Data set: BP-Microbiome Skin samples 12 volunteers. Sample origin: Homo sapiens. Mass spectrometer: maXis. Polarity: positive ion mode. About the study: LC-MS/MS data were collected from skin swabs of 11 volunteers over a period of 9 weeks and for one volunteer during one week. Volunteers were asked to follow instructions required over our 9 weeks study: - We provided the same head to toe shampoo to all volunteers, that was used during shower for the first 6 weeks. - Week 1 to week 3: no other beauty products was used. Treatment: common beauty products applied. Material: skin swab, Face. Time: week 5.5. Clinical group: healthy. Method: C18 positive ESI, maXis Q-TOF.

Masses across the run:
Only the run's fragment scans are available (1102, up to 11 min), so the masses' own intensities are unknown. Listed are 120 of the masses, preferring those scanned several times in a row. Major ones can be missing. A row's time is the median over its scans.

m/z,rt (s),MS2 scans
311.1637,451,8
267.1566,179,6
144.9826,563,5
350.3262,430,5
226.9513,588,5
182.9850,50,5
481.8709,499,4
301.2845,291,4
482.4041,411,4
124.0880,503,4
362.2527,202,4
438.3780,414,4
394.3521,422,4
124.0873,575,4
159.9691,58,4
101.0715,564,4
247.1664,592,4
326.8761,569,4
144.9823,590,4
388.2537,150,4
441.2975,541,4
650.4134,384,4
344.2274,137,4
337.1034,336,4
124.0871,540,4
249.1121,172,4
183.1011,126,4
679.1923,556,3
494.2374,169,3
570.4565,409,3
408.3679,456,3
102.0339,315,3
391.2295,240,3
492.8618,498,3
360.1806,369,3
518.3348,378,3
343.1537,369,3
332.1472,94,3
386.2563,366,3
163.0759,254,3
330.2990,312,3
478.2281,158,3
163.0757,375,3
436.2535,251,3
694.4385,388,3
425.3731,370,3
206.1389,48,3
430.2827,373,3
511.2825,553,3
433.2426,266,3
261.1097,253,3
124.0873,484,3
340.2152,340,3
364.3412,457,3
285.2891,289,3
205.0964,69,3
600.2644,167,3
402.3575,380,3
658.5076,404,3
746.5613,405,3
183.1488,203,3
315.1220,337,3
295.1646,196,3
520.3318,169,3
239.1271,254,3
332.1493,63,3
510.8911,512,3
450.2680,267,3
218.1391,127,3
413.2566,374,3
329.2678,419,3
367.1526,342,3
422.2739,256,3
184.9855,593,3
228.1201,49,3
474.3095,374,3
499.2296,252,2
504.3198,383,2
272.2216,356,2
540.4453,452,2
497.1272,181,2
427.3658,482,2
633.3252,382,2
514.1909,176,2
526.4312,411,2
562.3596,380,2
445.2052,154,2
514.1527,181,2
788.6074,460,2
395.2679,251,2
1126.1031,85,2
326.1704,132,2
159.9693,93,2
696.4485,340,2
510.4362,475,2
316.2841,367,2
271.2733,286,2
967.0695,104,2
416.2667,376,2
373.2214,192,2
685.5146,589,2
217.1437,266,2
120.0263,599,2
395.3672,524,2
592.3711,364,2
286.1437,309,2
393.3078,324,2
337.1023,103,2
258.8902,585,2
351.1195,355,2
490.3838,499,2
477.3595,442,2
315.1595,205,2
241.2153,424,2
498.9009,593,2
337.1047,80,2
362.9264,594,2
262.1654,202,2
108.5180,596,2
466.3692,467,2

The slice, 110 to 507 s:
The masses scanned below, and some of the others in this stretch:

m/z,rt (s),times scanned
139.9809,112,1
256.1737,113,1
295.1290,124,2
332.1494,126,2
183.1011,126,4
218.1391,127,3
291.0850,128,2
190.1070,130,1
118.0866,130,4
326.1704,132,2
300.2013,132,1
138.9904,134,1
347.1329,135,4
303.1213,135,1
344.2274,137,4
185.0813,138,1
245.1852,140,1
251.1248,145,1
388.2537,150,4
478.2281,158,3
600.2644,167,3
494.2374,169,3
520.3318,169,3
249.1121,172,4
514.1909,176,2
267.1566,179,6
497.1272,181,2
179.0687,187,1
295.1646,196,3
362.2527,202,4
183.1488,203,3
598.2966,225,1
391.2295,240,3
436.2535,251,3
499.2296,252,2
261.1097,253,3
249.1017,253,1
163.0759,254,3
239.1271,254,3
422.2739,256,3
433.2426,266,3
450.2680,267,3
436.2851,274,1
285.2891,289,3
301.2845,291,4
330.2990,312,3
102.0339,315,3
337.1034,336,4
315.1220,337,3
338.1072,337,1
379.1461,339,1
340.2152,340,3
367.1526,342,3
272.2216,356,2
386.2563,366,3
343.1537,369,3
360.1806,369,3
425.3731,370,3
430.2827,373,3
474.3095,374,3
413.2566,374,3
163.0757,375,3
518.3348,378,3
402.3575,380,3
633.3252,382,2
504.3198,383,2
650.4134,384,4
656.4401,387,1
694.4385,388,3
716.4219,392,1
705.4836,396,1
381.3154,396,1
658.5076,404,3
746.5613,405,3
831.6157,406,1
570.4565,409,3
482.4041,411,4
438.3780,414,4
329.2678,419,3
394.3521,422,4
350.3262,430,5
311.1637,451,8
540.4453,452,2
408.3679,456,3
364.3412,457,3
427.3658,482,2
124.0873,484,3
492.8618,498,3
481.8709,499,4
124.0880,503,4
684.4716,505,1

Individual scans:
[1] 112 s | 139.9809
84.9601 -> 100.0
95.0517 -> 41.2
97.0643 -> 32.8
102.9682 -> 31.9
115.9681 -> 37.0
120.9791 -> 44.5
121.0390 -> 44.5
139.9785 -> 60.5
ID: Reads as inorganic or metal-containing ion. A better scan would help confirm this. (p = 0.76)

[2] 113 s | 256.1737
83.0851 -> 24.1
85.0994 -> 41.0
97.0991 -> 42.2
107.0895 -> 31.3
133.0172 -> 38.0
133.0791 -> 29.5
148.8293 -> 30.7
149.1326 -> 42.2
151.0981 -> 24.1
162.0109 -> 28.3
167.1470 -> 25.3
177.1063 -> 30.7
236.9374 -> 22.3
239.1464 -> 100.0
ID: Composition C10H26NO6+; not identified further. A better scan would help confirm this. Much of the strong signal is not assigned to this ion.

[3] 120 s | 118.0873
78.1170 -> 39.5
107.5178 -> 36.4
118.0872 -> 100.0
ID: Tentative composition C5H12NO2+. A better scan would help confirm this.

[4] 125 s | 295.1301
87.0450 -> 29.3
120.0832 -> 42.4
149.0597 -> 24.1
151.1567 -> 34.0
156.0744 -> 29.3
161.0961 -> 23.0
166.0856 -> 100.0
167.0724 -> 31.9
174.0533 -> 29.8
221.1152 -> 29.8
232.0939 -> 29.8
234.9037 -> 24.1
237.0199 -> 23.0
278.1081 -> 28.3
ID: Likely Glutamylphenylalanine, NC(CCC(=O)NC(Cc1ccccc1)C(=O)O)C(=O)O (C14H18N2O5, [M+H]+). (p = 0.87). Class: Carboxylic acids and derivatives.
Ranked candidates for C14H18N2O5 [M+H]+: Glutamylphenylalanine, NC(CCC(=O)NC(Cc1ccccc1)C(=O)O)C(=O)O 0.87; other 0.13
Fragment ions: 87.0450 = C4H7O2+; 149.0597 = C9H9O2+ from *C(Cc1ccccc1)C(=O)O; 161.0961 = C11H13O+; 166.0856 = C9H12NO2+ from *NC(Cc1ccccc1)C(=O)O; 174.0533 = C10H8NO2+; 221.1152 = C13H17O3+ (loss of CH2N2O2)

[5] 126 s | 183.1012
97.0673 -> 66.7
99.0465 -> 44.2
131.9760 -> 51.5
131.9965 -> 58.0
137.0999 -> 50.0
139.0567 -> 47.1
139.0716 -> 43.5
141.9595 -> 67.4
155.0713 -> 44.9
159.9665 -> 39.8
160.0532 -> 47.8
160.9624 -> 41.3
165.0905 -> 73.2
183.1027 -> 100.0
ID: Composition C10H15O3+; not identified further. Much of the strong signal is not assigned to this ion.

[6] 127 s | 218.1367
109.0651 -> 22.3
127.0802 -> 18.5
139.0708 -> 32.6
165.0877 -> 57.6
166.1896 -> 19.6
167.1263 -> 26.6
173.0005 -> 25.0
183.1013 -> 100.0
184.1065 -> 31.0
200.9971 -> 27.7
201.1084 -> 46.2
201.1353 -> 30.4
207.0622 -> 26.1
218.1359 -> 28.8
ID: Composition C10H20NO4+; not identified further. A better scan would help confirm this.

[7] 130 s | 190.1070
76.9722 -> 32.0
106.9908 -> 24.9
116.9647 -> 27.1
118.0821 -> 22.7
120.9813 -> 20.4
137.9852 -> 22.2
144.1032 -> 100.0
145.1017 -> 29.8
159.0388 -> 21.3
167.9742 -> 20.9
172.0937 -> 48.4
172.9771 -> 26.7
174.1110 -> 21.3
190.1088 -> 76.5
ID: Tentative composition C8H16NO4+. Much of the strong signal is not assigned to this ion.

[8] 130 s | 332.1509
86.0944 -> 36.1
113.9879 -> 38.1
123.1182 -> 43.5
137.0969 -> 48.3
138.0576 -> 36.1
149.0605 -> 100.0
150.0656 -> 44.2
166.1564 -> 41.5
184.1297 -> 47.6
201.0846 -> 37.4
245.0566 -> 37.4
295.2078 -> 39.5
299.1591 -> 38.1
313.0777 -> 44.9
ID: Tentative composition C18H22NO5+. A better scan would help confirm this. Much of the strong signal is not assigned to this ion.

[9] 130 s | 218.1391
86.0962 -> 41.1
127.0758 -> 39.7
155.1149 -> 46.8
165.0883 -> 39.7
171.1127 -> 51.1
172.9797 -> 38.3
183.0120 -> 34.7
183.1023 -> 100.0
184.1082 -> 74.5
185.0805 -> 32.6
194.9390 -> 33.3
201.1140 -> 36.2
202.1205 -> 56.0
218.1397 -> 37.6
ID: Tentative composition C10H20NO4+.

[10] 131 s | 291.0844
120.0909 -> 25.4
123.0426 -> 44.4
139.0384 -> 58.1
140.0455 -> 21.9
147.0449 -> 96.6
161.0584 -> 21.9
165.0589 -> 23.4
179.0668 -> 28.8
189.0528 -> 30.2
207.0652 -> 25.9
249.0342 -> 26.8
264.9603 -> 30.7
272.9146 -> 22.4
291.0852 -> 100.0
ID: Tentative composition C15H15O6+.

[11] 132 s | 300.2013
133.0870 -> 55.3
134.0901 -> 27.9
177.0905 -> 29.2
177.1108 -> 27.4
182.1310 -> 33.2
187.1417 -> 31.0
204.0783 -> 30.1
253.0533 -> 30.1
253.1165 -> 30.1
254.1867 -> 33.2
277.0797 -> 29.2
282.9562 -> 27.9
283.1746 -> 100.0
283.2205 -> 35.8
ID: Composition C12H30NO7+; not identified further. A better scan would help confirm this. Much of the strong signal is not assigned to this ion.

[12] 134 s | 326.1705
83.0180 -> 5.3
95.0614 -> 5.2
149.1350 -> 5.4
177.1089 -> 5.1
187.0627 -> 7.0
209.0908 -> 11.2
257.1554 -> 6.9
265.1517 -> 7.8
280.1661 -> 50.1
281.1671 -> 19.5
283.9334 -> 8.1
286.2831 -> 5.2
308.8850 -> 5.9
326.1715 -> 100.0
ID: Tentative composition C15H24N3O5+. A better scan would help confirm this.

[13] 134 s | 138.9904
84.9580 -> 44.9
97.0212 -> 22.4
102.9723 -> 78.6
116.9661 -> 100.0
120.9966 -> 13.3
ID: Reads as inorganic or metal-containing ion. (p = 0.80)

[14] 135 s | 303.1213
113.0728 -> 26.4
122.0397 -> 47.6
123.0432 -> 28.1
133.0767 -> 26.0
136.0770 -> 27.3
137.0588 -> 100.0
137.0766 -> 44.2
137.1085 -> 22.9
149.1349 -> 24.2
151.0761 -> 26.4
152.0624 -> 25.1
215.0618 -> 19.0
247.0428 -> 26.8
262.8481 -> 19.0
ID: Tentative composition C17H19O5+. A better scan would help confirm this. Much of the strong signal is not assigned to this ion.

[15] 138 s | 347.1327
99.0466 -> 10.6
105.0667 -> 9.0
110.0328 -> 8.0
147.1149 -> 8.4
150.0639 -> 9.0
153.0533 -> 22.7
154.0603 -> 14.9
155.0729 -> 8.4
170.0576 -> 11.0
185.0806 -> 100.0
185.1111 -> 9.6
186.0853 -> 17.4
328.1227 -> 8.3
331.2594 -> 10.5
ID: Tentative composition C15H23O9+. (p = 0.58).
Fragment ions: 153.0533 = C8H9O3+; 185.0806 = C9H13O4+

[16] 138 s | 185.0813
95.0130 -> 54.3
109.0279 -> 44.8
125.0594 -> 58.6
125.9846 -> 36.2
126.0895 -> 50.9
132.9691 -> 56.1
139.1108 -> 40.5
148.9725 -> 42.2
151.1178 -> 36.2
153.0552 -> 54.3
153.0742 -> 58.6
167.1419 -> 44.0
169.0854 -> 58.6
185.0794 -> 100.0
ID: Tentative composition C9H13O4+. A better scan would help confirm this.

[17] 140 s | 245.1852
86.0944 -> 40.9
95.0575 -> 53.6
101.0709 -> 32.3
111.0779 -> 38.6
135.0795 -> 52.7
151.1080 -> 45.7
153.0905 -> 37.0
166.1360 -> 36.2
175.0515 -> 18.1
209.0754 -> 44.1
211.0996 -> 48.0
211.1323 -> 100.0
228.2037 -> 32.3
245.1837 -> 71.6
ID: Tentative composition C12H25N2O3+. A better scan would help confirm this.

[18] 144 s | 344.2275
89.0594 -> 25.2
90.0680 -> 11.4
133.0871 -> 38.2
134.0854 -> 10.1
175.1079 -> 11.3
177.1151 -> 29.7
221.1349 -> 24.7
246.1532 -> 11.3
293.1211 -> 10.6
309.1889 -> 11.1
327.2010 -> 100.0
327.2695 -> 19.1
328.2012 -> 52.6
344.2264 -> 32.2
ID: Composition C14H34NO8+; not identified further. (p = 0.98). Class: Organooxygen compounds. A better scan would help confirm this.
Fragment ions: 89.0594 = C4H9O2+; 133.0871 = C6H13O3+; 309.1889 = C14H29O7+ (loss of H2O + NH3); 327.2010 = C14H31O8+ (loss of NH3); 344.2264 = C14H34NO8+ precursor

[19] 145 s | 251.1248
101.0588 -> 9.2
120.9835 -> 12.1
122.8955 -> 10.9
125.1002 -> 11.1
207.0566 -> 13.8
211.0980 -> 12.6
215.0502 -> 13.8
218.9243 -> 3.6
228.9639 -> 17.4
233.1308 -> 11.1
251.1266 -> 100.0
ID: Tentative composition C12H20NaO4+. A better scan would help confirm this.

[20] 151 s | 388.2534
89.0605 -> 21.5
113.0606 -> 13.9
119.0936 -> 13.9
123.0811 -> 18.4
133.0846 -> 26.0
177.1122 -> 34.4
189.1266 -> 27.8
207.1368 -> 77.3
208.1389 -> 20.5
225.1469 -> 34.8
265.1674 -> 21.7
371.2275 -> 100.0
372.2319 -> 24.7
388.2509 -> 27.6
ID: Likely Octaethylene glycol, OCCOCCOCCOCCOCCOCCOCCOCCO (C16H34O9, [M+NH4]+). A better scan would help confirm this. (p = 0.78).
Ranked candidates for C16H34O9 [M+NH4]+: Octaethylene glycol, OCCOCCOCCOCCOCCOCCOCCOCCO 0.78; other 0.22
Fragment ions: 89.0605 = C4H9O2+ from *CCOCCO; 113.0606 = C6H9O2+; 123.0811 = C8H11O+; 133.0846 = C6H13O3+ from *CCOCCOCCO; 177.1122 = C8H17O4+ from *CCOCCOCCOCCO; 189.1266 = C13H17O+; 207.1368 = C13H19O2+; 225.1469 = C13H21O3+; 371.2275 = C16H35O9+ (loss of NH3); 388.2509 = C16H38NO9+ precursor

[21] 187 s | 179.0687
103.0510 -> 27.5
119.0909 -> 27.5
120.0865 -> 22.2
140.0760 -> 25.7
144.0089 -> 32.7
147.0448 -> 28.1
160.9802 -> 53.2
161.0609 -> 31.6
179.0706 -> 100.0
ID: Tentative composition C10H11O3+. A better scan would help confirm this. Much of the strong signal is not assigned to this ion.

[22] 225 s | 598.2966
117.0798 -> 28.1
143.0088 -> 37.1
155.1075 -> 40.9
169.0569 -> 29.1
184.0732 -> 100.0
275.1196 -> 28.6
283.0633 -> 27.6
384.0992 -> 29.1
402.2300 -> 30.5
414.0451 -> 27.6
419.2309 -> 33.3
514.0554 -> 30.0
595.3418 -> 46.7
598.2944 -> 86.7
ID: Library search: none. Formula: undetermined. Small ions: 155.1075 C9H15O2+.

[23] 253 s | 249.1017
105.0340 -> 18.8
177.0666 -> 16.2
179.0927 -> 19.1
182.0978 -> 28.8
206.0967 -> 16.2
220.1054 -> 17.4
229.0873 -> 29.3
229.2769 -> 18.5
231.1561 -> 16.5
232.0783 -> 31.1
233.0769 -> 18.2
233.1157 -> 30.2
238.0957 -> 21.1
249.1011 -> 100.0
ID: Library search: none. Formula: undetermined. Precursor loses HNCO to 206.0967.

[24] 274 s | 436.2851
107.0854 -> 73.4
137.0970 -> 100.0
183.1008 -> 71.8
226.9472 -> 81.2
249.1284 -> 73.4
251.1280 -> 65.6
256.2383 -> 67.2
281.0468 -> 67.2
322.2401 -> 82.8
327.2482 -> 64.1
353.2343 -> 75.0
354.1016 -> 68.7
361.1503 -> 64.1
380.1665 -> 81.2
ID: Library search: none. Formula: undetermined. Small ions: 137.0970 C9H13O+, 107.0854 C8H11+.

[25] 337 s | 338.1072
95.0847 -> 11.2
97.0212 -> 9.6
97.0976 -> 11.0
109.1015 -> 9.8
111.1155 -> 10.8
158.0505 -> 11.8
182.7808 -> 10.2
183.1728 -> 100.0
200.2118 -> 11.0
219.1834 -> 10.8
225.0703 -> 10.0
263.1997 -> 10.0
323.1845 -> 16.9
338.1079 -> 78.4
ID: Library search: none. Formula: undetermined. Small ions: 111.1155 C8H15+, 109.1015 C8H13+.

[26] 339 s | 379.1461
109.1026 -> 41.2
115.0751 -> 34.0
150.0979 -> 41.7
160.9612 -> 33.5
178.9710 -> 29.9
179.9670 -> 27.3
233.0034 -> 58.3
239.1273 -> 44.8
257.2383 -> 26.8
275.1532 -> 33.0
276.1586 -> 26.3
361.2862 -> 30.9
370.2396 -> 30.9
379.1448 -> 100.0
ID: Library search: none. Formula: undetermined.

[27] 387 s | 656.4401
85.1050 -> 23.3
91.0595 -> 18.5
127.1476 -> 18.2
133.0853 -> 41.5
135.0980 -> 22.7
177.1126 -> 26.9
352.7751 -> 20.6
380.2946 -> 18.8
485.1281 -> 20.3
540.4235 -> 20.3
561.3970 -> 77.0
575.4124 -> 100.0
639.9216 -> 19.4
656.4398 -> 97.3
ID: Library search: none. Ranked ion formulas (unconfirmed): C35H62NO10+ 0.10. Small ions: 127.1476 C9H19+.

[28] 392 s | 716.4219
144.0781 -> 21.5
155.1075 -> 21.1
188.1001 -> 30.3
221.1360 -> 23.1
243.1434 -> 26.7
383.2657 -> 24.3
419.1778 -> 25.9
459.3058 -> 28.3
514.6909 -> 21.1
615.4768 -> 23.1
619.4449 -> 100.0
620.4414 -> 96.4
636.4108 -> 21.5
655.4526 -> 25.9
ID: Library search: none. Formula: undetermined. Small ions: 155.1075 C9H15O2+.

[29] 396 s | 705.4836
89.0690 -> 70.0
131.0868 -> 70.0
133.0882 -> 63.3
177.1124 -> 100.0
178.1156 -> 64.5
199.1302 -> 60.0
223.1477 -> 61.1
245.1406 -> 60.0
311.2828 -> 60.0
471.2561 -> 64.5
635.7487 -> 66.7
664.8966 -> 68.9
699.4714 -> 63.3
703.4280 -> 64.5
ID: Tentative composition C37H69O12+. Another ion of the same compound would help confirm this. Much of the strong signal is not assigned to this ion.

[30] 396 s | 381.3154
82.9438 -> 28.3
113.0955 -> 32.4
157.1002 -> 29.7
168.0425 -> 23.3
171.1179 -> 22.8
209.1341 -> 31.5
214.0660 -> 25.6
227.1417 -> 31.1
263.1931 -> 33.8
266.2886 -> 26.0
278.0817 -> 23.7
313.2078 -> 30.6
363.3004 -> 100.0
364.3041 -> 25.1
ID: Tentative composition C27H41O+. Much of the strong signal is not assigned to this ion.

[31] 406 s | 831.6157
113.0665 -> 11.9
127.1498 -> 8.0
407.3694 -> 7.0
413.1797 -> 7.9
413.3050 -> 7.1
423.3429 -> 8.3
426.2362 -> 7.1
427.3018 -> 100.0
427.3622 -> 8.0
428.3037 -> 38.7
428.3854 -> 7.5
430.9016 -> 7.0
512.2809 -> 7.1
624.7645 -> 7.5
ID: Tentative composition C44H88NaO12+. Another ion of the same compound would help confirm this. (p = 0.68).
Fragment ions: 407.3694 = C30H47+

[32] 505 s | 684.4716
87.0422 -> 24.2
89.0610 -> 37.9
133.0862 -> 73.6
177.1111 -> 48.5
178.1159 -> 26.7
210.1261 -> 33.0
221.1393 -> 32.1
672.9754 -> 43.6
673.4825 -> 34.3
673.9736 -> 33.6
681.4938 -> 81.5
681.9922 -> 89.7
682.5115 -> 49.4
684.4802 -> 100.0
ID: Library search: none. Formula: undetermined. Small ions: 89.0610 C4H9O2+. Often a marker: 89.0610 (polyethylene glycol unit); isomers are possible.

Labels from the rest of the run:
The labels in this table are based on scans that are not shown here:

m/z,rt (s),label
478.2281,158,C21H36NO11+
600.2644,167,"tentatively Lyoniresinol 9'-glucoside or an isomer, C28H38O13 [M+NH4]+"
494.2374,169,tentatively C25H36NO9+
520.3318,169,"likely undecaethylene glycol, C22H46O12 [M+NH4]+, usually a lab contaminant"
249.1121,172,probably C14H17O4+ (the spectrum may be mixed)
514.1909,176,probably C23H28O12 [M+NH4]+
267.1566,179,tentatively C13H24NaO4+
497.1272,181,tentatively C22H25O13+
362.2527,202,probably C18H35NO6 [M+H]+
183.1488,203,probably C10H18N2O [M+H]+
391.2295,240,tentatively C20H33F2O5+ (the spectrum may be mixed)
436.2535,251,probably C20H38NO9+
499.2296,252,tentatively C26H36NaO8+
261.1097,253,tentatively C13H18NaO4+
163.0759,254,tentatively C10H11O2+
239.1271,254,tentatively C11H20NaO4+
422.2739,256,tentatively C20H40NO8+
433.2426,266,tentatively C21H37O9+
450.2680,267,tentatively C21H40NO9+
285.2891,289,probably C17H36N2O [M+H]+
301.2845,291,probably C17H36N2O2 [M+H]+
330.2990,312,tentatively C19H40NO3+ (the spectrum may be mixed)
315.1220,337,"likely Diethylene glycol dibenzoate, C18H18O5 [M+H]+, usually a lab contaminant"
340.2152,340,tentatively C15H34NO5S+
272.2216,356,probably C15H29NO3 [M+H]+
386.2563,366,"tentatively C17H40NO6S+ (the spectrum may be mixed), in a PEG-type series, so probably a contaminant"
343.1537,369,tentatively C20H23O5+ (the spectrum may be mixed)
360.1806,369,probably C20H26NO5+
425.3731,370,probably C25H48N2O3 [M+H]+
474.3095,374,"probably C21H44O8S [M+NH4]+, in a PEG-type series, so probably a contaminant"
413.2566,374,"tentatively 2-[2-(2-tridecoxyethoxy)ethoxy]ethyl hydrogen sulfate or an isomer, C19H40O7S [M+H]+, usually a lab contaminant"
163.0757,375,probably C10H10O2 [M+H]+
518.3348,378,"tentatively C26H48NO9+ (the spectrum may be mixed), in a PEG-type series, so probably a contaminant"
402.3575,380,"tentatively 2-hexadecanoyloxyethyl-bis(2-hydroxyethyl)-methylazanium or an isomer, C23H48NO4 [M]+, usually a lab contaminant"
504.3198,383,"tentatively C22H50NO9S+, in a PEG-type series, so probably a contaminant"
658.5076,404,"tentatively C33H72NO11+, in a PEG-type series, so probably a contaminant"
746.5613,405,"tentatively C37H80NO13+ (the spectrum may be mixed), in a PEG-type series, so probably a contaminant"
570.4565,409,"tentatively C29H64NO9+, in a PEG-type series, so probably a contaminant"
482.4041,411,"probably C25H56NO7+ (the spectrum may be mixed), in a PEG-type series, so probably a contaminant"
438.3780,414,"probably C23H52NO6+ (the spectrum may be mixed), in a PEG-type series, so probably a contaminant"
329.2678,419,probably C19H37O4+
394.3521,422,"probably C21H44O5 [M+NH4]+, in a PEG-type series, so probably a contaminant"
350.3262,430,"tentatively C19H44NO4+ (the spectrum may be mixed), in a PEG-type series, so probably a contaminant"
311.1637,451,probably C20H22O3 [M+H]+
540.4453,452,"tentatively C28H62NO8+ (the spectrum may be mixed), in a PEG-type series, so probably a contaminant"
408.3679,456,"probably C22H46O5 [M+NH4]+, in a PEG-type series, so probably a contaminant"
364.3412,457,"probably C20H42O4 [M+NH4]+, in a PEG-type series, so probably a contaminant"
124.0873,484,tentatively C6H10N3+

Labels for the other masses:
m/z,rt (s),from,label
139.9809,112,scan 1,probably an inorganic or metal-containing ion
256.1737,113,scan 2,"probably C10H26NO6+ (the spectrum may be mixed), in a PEG-type series, so probably a contaminant"
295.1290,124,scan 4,"likely Glutamylphenylalanine, C14H18N2O5 [M+H]+"
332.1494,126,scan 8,tentatively C18H22NO5+ (the spectrum may be mixed)
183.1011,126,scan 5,probably C10H15O3+ (the spectrum may be mixed)
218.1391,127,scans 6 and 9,probably C10H20NO4+
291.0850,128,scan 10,tentatively C15H15O6+
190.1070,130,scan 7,tentatively C8H16NO4+ (the spectrum may be mixed)
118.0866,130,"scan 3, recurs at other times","tentatively C5H12NO2+ (perhaps background, or a peak's tail)"
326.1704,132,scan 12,tentatively C15H24N3O5+
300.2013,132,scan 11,"probably C12H30NO7+ (the spectrum may be mixed), in a PEG-type series, so probably a contaminant"
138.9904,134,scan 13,probably an inorganic or metal-containing ion
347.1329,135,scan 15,tentatively C15H23O9+
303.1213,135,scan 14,tentatively C17H19O5+ (the spectrum may be mixed)
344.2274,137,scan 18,"probably C14H34NO8+, in a PEG-type series, so probably a contaminant"
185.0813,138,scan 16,tentatively C9H13O4+
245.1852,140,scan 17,tentatively C12H25N2O3+
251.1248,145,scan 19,tentatively C12H20NaO4+
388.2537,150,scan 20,"likely Octaethylene glycol, C16H34O9 [M+NH4]+, usually a lab contaminant"
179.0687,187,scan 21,tentatively C10H11O3+ (the spectrum may be mixed)
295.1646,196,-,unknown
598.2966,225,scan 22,unknown
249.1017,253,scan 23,unknown
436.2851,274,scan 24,unknown
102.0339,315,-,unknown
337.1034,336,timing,"probably [M+Na]+ of the molecule that gives 315.1220 (likely Diethylene glycol dibenzoate), usually a lab contaminant"
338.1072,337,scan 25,unknown
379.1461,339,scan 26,unknown
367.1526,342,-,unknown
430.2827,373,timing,"probably [M+NH4]+ of the molecule that gives 413.2566 (C19H40O7S), usually a lab contaminant"
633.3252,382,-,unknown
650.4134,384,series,"probably an ethoxylated polymer, one of a series with steps of C2H4O"
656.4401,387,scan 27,unknown
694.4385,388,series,"probably an ethoxylated polymer, one of a series with steps of C2H4O"
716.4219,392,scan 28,unknown
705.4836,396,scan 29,tentatively C37H69O12+ (the spectrum may be mixed)
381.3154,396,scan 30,tentatively C27H41O+ (the spectrum may be mixed)
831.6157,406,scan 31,tentatively C44H88NaO12+
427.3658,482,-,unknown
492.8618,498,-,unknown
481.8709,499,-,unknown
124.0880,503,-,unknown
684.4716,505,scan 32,unknown

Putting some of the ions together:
- At 337 s, 2 masses probably come from one molecule, likely Diethylene glycol dibenzoate (C18H18O5), usually a lab contaminant: 315.1220 [M+H]+ and 337.1034 [M+Na]+.
- At 374 s, 2 masses probably come from one molecule, tentatively 2-[2-(2-tridecoxyethoxy)ethoxy]ethyl hydrogen sulfate or an isomer (C19H40O7S), usually a lab contaminant: 413.2566 [M+H]+ and 430.2827 [M+NH4]+.